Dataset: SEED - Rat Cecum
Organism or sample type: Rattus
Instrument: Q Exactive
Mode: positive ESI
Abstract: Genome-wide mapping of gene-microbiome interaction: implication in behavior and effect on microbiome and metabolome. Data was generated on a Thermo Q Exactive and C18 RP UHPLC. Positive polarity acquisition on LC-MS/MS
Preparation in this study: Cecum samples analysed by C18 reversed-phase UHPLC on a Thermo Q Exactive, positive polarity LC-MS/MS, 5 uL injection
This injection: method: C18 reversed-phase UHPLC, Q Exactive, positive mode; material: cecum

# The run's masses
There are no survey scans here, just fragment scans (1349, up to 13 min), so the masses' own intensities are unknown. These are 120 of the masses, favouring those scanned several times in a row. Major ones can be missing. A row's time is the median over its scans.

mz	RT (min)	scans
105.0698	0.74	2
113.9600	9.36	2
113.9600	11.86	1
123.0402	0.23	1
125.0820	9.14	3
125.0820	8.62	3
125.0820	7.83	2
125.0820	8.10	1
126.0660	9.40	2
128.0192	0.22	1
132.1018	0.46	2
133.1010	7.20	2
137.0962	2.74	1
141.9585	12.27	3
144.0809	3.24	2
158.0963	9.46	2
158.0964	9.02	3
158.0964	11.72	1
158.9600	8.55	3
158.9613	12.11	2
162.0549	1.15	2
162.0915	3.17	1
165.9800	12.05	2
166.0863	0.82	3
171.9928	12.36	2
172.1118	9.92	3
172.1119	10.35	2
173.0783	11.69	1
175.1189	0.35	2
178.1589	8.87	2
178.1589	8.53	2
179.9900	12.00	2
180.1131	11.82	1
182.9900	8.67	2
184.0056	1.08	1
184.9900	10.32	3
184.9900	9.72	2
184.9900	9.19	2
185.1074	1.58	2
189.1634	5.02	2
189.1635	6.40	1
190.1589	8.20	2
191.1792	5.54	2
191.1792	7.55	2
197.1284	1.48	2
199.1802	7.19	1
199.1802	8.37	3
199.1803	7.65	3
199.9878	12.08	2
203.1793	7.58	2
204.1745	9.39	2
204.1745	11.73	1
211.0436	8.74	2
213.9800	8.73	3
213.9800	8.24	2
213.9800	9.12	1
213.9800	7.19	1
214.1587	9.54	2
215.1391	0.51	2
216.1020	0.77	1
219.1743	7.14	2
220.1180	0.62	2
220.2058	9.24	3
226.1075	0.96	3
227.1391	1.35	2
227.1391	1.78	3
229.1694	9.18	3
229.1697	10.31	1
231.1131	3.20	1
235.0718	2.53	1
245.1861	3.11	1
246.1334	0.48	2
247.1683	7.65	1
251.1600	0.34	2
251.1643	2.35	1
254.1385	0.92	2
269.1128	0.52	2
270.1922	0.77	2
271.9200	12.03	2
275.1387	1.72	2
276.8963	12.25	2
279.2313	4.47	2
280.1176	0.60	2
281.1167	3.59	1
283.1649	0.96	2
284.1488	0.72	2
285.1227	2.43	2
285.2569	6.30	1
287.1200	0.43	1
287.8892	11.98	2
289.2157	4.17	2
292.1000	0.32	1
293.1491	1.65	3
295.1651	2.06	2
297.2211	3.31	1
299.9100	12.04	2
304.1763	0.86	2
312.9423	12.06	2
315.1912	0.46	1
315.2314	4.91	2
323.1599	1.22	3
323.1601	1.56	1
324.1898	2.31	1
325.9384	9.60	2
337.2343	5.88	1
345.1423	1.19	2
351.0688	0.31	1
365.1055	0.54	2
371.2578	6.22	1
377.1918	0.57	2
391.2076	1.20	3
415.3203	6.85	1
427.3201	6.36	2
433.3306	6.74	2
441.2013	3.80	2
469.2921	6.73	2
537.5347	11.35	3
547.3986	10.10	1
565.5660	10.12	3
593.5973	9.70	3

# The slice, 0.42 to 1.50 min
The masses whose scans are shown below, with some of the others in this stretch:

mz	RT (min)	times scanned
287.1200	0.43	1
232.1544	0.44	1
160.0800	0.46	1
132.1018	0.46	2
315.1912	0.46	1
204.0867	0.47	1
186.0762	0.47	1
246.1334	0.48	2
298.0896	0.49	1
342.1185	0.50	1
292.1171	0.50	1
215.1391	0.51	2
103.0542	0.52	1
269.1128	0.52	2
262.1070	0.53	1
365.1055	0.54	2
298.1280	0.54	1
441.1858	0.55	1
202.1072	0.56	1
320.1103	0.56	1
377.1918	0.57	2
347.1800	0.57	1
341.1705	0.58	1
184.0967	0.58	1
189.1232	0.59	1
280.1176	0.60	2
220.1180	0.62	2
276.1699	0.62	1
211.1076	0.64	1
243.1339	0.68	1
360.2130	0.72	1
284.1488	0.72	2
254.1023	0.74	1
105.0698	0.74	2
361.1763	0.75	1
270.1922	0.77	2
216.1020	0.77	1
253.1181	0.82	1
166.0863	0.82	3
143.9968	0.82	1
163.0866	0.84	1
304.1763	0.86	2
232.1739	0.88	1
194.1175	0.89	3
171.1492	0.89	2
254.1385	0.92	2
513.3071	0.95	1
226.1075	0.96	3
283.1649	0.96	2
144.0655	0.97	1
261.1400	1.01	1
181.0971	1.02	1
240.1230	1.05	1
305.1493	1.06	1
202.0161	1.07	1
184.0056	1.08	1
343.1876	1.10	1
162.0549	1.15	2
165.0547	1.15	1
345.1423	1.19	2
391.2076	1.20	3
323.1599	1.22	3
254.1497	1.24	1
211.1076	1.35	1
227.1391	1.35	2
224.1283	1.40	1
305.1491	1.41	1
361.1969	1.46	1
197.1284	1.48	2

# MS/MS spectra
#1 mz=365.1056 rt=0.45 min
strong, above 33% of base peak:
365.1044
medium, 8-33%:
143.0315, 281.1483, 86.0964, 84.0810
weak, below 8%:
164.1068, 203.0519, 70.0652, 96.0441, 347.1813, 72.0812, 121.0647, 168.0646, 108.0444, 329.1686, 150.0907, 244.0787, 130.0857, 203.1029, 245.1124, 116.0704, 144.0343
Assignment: Neutral losses: C6H10O5 to 203.0519. Fragments with one fitting formula: 164.1068 C10H14NO+, 121.0647 C8H9O+, 116.0704 C5H10NO2+, 108.0444 C6H6NO+, 96.0441 C5H6NO+, 86.0964 C5H12N+, 84.0810 C5H10N+, 72.0812 C4H10N+, 70.0652 C4H8N+. Formula: undetermined. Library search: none.

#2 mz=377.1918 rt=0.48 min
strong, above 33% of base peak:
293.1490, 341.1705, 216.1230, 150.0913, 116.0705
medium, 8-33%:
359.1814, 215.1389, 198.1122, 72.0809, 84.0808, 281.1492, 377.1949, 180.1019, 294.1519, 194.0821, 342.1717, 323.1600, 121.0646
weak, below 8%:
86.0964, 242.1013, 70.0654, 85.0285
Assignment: C16H29N2O8+; most likely C16H28N2O8 as [M+H]+. No structure assigned. Class: Carboxylic acids and derivatives.
Annotated peaks:
70.0654 C4H8N+
72.0809 C4H10N+
84.0808 C5H10N+
85.0285 C4H5O2+
86.0964 C5H12N+
116.0705 C5H10NO2+
121.0646 C8H9O+
150.0913 C9H12NO+
180.1019 C10H14NO2+
194.0821 C10H12NO3+
198.1122 C10H16NO3+
215.1389 C10H19N2O3+
216.1230 C10H18NO4+
242.1013 C11H16NO5+
281.1492 C14H21N2O4+
293.1490 C15H21N2O4+
323.1600 C16H23N2O5+
341.1705 C16H25N2O6+
359.1814 C16H27N2O7+
377.1949 C16H29N2O8+ (precursor)
Structure candidates for C16H28N2O8 [M+H]+, most likely first:
CC(C)C(NCC(=O)C(O)C(O)C(O)CO)C(=O)N1CCCC1C(=O)O (in silico), p=0.09
CC(C)C(NCC1(O)OC(CO)C(O)C1O)C(=O)N1CCCC1C(=O)O (in silico), p=0.05
none of these, p=0.86

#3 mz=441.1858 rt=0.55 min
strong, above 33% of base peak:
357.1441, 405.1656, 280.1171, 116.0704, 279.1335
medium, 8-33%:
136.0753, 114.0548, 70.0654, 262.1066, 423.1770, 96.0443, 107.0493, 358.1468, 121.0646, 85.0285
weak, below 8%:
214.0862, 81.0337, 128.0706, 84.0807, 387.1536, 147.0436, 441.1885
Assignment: C20H29N2O9+; most likely C20H28N2O9 as [M+H]+. No structure assigned.
Annotated peaks:
70.0654 C4H8N+
81.0337 C5H5O+
84.0807 C5H10N+
85.0285 C4H5O2+
96.0443 C5H6NO+
107.0493 C7H7O+
114.0548 C5H8NO2+
116.0704 C5H10NO2+
121.0646 C8H9O+
128.0706 C6H10NO2+
136.0753 C8H10NO+
147.0436 C9H7O2+
214.0862 C13H12NO2+
262.1066 C14H16NO4+
279.1335 C14H19N2O4+
280.1171 C14H18NO5+
357.1441 C19H21N2O5+
387.1536 C20H23N2O6+
405.1656 C20H25N2O7+
423.1770 C20H27N2O8+
441.1885 C20H29N2O9+ (precursor)
Structure candidates for C20H28N2O9 [M+H]+, most likely first:
O=C(CNC(Cc1ccc(O)cc1)C(=O)N1CCCC1C(=O)O)C(O)C(O)C(O)CO (in silico), p=0.09
O=C(O)C1CCCN1C(=O)C(Cc1ccc(O)cc1)NCC1(O)OC(CO)C(O)C1O (in silico), p=0.05
none of these, p=0.86

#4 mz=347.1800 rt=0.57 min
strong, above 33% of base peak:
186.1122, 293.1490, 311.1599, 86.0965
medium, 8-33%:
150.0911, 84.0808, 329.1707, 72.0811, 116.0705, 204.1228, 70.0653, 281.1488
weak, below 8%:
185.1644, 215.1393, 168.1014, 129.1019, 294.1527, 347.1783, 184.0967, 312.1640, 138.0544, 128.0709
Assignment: C15H27N2O7+; most likely C15H26N2O7 as [M+H]+. No structure assigned. Class: Carboxylic acids and derivatives.
Annotated peaks:
70.0653 C4H8N+
72.0811 C4H10N+
84.0808 C5H10N+
86.0965 C5H12N+
116.0705 C5H10NO2+
128.0709 C6H10NO2+
129.1019 C6H13N2O+
138.0544 C7H8NO2+
150.0911 C9H12NO+
168.1014 C9H14NO2+
184.0967 C9H14NO3+
185.1644 C10H21N2O+
186.1122 C9H16NO3+
204.1228 C9H18NO4+
215.1393 C10H19N2O3+
281.1488 C14H21N2O4+
293.1490 C15H21N2O4+
311.1599 C15H23N2O5+
329.1707 C15H25N2O6+
347.1783 C15H27N2O7+ (precursor)

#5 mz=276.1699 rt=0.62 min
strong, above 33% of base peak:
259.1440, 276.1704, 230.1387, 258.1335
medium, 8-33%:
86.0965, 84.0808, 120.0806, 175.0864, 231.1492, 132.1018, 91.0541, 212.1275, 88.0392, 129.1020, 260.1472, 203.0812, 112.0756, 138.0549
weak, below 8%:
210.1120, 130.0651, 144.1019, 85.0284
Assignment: Composition C15H22N3O2+; not identified further. Class: Carboxylic acids and derivatives. This scan alone may not settle the call.
Annotated peaks:
84.0808 C5H10N+
85.0284 C4H5O2+
86.0965 C5H12N+
88.0392 C3H6NO2+
91.0541 C7H7+
112.0756 C6H10NO+
120.0806 C8H10N+
129.1020 C6H13N2O+
130.0651 C9H8N+
132.1018 C6H14NO2+
138.0549 C7H8NO2+
144.1019 C7H14NO2+
175.0864 C10H11N2O+
203.0812 C11H11N2O2+
231.1492 C14H19N2O+
259.1440 C15H19N2O2+
276.1704 C15H22N3O2+ (precursor)
Structure candidates for C15H21N3O2 [M+H]+, most likely first:
3-(4-aminobutyl)-6-benzylpiperazine-2,5-dione, NCCCCC1NC(=O)C(Cc2ccccc2)NC1=O, p=0.35
none of these, p=0.65

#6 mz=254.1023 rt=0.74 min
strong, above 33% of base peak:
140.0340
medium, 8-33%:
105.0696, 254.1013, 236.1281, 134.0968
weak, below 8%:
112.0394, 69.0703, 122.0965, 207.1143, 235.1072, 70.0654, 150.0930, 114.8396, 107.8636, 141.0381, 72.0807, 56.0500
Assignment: Ion formula probably C12H16NO5+.
Annotated peaks:
69.0703 C5H9+
105.0696 C8H9+
112.0394 C5H6NO2+
122.0965 C8H12N+
134.0968 C9H12N+
140.0340 C6H6NO3+
254.1013 C12H16NO5+ (precursor)

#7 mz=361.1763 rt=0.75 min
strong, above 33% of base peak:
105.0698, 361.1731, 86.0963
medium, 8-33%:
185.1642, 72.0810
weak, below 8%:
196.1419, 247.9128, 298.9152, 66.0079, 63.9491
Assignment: Fragments with one fitting formula: 105.0698 C8H9+, 86.0963 C5H12N+, 72.0810 C4H10N+. Formula candidates: C19H25N2O5+ 0.15. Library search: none.

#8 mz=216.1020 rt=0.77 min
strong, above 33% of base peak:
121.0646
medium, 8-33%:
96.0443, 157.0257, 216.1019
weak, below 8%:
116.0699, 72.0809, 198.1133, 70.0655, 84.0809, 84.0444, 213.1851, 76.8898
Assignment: Ion formula probably C13H14NO2+. This scan alone may not settle the call.
Annotated peaks:
70.0655 C4H8N+
84.0809 C5H10N+
96.0443 C5H6NO+
116.0699 C5H10NO2+
121.0646 C8H9O+
216.1019 C13H14NO2+ (precursor)
Structure candidates for C13H14NO2 [M]+, most likely first:
Oc1ccc(CC[n+]2cccc(O)c2)cc1 (in silico), p=0.15
none of these, p=0.85

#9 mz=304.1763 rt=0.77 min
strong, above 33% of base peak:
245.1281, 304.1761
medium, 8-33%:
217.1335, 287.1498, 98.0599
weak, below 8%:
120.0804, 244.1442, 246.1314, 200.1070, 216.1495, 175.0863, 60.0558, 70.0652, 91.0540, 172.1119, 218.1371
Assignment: Likely N=C(N)NCCCC1NC(=O)C(Cc2ccccc2)NC1=O or a close isomer (C15H21N5O2, [M+H]+). Class: Carboxylic acids and derivatives.
Annotated peaks:
98.0599 C5H8NO+
120.0804 C8H10N+
200.1070 C13H14NO+
217.1335 C13H17N2O+
244.1442 C14H18N3O+
245.1281 C14H17N2O2+
287.1498 C15H19N4O2+
304.1761 C15H22N5O2+ (precursor)

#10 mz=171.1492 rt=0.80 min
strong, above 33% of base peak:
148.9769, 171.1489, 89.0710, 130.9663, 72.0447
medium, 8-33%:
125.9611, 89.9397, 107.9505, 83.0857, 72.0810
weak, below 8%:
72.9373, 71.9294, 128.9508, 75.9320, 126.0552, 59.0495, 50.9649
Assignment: Ion formula probably C9H19N2O+. Some main peaks are unassigned, so the spectrum may be mixed.

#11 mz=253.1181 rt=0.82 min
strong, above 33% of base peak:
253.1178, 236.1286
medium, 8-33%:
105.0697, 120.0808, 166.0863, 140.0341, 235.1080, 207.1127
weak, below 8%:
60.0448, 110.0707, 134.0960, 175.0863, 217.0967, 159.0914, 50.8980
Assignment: Composition C12H17N2O4+; not identified further. Class: Carboxylic acids and derivatives.
Annotated peaks:
60.0448 C2H6NO+
105.0697 C8H9+
120.0808 C8H10N+
134.0960 C9H12N+
140.0341 C6H6NO3+
159.0914 C10H11N2+
166.0863 C9H12NO2+
175.0863 C10H11N2O+
207.1127 C11H15N2O2+
217.0967 C12H13N2O2+
235.1080 C12H15N2O3+
253.1178 C12H17N2O4+ (precursor)

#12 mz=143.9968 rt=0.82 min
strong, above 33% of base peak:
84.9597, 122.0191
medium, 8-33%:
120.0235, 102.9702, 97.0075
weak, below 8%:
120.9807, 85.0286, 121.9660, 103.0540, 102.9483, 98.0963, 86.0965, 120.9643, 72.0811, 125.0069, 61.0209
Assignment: Likely inorganic or metal-containing ion. This scan alone may not settle the call.

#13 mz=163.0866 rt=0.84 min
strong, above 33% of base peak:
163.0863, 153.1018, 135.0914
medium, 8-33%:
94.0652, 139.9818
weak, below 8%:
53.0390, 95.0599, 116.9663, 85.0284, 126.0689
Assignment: C9H11N2O+; most likely C9H10N2O as [M+H]+. No structure assigned.

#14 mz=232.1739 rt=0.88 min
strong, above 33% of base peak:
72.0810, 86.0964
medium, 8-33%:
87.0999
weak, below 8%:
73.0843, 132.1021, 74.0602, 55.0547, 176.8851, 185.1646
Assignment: [M+H]+ of C11H22N2O3; a weak lead is ValylIsoleucine, CCC(C)C(NC(=O)C(N)C(C)C)C(=O)O or something close to it. Class: Carboxylic acids and derivatives. The selected precursor is its M+1 isotope peak.

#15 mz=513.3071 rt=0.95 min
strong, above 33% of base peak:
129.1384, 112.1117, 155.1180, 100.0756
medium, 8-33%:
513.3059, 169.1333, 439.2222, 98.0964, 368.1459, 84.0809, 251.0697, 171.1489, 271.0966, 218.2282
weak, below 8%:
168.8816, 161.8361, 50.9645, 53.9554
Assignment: Fragments with one fitting formula: 171.1489 C9H19N2O+, 169.1333 C9H17N2O+, 155.1180 C8H15N2O+, 129.1384 C7H17N2+, 112.1117 C7H14N+, 100.0756 C5H10NO+, 98.0964 C6H12N+, 84.0809 C5H10N+. Formula candidates: C28H41N4O5+ 0.26. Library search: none.

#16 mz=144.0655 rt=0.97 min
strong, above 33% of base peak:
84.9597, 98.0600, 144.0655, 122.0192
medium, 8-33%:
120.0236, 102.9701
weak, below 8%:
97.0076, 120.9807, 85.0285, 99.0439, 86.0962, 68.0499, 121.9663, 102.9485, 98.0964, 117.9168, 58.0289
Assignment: Neutral losses: CH2O2 to 98.0600. Fragments with one fitting formula: 98.0600 C5H8NO+. Formula: undetermined. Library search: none.

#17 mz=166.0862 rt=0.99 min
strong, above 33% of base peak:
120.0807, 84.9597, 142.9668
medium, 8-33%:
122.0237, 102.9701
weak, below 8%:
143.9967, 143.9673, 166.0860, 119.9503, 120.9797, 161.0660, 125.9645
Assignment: [M+H]+ of C9H11NO2, probably Phenylalanine, NC(Cc1ccccc1)C(=O)O. Some main peaks are unassigned, so the spectrum may be mixed.

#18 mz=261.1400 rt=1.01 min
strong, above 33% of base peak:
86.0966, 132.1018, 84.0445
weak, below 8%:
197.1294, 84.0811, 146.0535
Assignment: Fragments with one fitting formula: 86.0966 C5H12N+, 84.0811 C5H10N+, 84.0445 C4H6NO+. Formula: undetermined. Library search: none.

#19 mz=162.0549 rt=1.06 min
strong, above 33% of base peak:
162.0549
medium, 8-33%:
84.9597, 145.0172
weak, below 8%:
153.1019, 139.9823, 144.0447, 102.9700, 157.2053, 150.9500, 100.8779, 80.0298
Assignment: C9H8NO2+; most likely C9H7NO2 as [M+H]+. No structure assigned.

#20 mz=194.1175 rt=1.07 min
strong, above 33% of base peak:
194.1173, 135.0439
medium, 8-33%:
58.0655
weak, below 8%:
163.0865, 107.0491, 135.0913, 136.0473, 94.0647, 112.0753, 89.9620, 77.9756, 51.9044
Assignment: [M]+ of C11H16NO2; best candidate, uncertain: (4-carboxyphenyl)methyl-trimethylazanium, C[N+](C)(C)Cc1ccc(C(=O)O)cc1.
Annotated peaks:
58.0655 C3H8N+
107.0491 C7H7O+
135.0439 C8H7O2+
194.1173 C11H16NO2+ (precursor)
Structure candidates for C11H16NO2 [M]+, most likely first:
(4-carboxyphenyl)methyl-trimethylazanium, C[N+](C)(C)Cc1ccc(C(=O)O)cc1, p=0.57
(3-carboxyphenyl)methyl-trimethylazanium, C[N+](C)(C)Cc1cccc(C(=O)O)c1, p=0.06
none of these, p=0.37

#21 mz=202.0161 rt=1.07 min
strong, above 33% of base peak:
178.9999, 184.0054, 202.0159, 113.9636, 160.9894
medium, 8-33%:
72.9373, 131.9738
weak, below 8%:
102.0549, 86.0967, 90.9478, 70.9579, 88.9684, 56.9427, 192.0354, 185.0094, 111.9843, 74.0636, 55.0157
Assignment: Likely iron adduct ion: FeC6H12NO3+.

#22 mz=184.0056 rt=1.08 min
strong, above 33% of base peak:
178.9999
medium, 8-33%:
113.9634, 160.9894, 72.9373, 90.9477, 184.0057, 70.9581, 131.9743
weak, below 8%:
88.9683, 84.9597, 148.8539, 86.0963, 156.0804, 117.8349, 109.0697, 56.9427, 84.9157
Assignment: Likely inorganic or metal-containing ion.

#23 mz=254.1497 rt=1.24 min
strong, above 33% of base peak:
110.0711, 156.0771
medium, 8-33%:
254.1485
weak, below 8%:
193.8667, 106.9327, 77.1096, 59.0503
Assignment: C12H19N3O3, [M+H]+, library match (level 2). SMILES n1c[nH]cc1CC(NC(=O)CCCCC)C(=O)O.
Annotated peaks:
110.0711 C5H8N3+ histidine immonium
156.0771 C6H10N3O2+ from *NC(Cc1c[nH]cn1)C(=O)O
254.1485 C12H20N3O3+ (precursor)

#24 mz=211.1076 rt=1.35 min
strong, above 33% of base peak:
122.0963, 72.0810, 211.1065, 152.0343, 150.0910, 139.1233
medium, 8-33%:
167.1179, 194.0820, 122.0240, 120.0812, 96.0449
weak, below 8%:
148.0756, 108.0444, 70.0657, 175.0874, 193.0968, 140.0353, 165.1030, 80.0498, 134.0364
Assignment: C10H15N2O3+; most likely C10H14N2O3 as [M+H]+. No structure assigned.
Annotated peaks:
70.0657 C4H8N+
72.0810 C4H10N+
96.0449 C5H6NO+
108.0444 C6H6NO+
120.0812 C8H10N+
122.0240 C6H4NO2+
122.0963 C8H12N+
139.1233 C8H15N2+
148.0756 C9H10NO+
150.0910 C9H12NO+
152.0343 C7H6NO3+
165.1030 C9H13N2O+
167.1179 C9H15N2O+
175.0874 C10H11N2O+
193.0968 C10H13N2O2+
194.0820 C10H12NO3+
211.1065 C10H15N2O3+ (precursor)
Structure candidates for C10H14N2O3 [M+H]+, most likely first:
NCCCCn1c(C=O)ccc1C(=O)O (in silico), p=0.12
none of these, p=0.88

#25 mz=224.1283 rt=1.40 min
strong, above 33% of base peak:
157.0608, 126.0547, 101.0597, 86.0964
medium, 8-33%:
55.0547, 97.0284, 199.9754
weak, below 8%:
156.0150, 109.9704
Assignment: Fragments with one fitting formula: 126.0547 C6H8NO2+, 101.0597 C5H9O2+, 97.0284 C5H5O2+, 86.0964 C5H12N+, 55.0547 C4H7+. Formula: undetermined. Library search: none.

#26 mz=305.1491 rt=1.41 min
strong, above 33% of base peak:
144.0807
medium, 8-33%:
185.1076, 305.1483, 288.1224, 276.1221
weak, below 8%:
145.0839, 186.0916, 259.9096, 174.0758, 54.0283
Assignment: Composition C16H21N2O4+; not identified further.
Annotated peaks:
144.0807 C10H10N+
185.1076 C12H13N2+
276.1221 C15H18NO4+
288.1224 C16H18NO4+
305.1483 C16H21N2O4+ (precursor)

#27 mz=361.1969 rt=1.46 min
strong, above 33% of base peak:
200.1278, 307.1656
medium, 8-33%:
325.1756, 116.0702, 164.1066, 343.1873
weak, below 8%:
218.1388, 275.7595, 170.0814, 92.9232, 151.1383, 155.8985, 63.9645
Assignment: C16H29N2O7+; most likely C16H28N2O7 as [M+H]+. No structure assigned. Class: Carboxylic acids and derivatives.
Annotated peaks:
116.0702 C5H10NO2+
164.1066 C10H14NO+
170.0814 C8H12NO3+
200.1278 C10H18NO3+
218.1388 C10H20NO4+
307.1656 C16H23N2O4+
325.1756 C16H25N2O5+
343.1873 C16H27N2O6+

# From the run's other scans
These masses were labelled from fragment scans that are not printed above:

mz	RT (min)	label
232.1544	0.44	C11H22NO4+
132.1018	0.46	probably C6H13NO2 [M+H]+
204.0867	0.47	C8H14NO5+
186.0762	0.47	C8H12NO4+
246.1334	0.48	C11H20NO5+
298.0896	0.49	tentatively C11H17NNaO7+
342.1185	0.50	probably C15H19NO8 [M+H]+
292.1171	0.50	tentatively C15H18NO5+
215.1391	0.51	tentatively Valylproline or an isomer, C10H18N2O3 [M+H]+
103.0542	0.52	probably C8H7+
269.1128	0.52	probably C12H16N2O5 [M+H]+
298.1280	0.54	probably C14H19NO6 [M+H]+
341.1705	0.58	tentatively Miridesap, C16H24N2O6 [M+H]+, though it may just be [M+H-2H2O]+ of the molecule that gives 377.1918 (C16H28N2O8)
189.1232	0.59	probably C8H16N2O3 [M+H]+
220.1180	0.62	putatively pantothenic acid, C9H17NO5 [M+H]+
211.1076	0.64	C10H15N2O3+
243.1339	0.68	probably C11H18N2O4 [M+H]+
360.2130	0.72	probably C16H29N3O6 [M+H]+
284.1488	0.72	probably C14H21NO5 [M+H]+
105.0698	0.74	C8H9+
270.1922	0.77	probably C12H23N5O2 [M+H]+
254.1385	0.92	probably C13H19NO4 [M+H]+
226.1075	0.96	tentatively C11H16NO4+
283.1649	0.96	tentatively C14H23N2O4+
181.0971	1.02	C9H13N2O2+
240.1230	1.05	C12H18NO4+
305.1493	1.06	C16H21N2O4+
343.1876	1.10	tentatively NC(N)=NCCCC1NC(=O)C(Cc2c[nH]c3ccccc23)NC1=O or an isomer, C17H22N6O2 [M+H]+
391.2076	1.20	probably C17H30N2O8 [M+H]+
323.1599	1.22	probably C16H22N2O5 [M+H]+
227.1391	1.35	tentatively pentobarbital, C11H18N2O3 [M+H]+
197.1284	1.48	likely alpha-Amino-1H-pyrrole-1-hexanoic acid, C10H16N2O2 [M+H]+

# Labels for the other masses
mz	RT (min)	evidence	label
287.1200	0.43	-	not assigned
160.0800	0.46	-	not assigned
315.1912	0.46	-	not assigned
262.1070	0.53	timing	probably [M+H-2H2O]+ of the molecule that gives 298.1280 (C14H19NO6)
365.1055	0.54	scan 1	not assigned
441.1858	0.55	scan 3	probably C20H28N2O9 [M+H]+
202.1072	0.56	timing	probably [M+H-H2O]+ of the molecule that gives 220.1180 (putatively pantothenic acid)
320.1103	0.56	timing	probably [M+Na]+ of the molecule that gives 298.1280 (C14H19NO6)
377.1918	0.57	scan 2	probably C16H28N2O8 [M+H]+
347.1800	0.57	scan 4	probably C15H26N2O7 [M+H]+
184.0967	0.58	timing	probably [M+H-2H2O]+ of the molecule that gives 220.1180 (putatively pantothenic acid)
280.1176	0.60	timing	probably [M+H-H2O]+ of the molecule that gives 298.1280 (C14H19NO6)
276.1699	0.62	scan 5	probably C15H22N3O2+
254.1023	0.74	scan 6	tentatively C12H16NO5+
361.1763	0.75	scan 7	not assigned
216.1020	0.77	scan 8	tentatively C13H14NO2+
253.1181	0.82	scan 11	C12H17N2O4+
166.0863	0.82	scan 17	likely Phenylalanine, C9H11NO2 [M+H]+ (the spectrum may be mixed)
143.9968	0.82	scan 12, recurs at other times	probably an inorganic or metal-containing ion (perhaps background, or a peak's tail)
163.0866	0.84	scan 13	probably C9H10N2O [M+H]+
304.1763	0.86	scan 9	likely N=C(N)NCCCC1NC(=O)C(Cc2ccccc2)NC1=O or an isomer, C15H21N5O2 [M+H]+
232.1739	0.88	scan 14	perhaps an isotope peak of C11H23N2O3+
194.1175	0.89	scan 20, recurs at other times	tentatively (4-carboxyphenyl)methyl-trimethylazanium, C11H16NO2 [M]+, usually a lab contaminant (perhaps background, or a peak's tail)
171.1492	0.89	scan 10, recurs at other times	tentatively C9H19N2O+ (the spectrum may be mixed) (perhaps background, or a peak's tail)
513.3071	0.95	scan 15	not assigned
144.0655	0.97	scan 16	not assigned
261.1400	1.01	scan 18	not assigned
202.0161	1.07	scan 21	probably an iron adduct ion
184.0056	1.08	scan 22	probably an inorganic or metal-containing ion
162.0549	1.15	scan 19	probably C9H7NO2 [M+H]+
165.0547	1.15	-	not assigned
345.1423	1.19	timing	probably [M+Na]+ of the molecule that gives 323.1599 (C16H22N2O5)
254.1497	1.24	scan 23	putatively CCCCCC(=O)NC(Cc1c[nH]cn1)C(=O)O, C12H19N3O3 [M+H]+
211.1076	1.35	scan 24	probably C10H14N2O3 [M+H]+
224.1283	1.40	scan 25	not assigned
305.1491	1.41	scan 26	C16H21N2O4+
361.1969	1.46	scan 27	probably C16H28N2O7 [M+H]+

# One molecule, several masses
- At 0.54 min, 4 masses probably come from one molecule, C14H19NO6: 298.1280 [M+H]+, 320.1103 [M+Na]+, 280.1176 [M+H-H2O]+ and 262.1070 [M+H-2H2O]+.
- At 0.62 min, 3 masses probably come from one molecule, putatively pantothenic acid (C9H17NO5): 220.1180 [M+H]+, 202.1072 [M+H-H2O]+ and 184.0967 [M+H-2H2O]+.
- At 1.22 min, 2 masses probably come from one molecule, C16H22N2O5: 323.1599 [M+H]+ and 345.1423 [M+Na]+.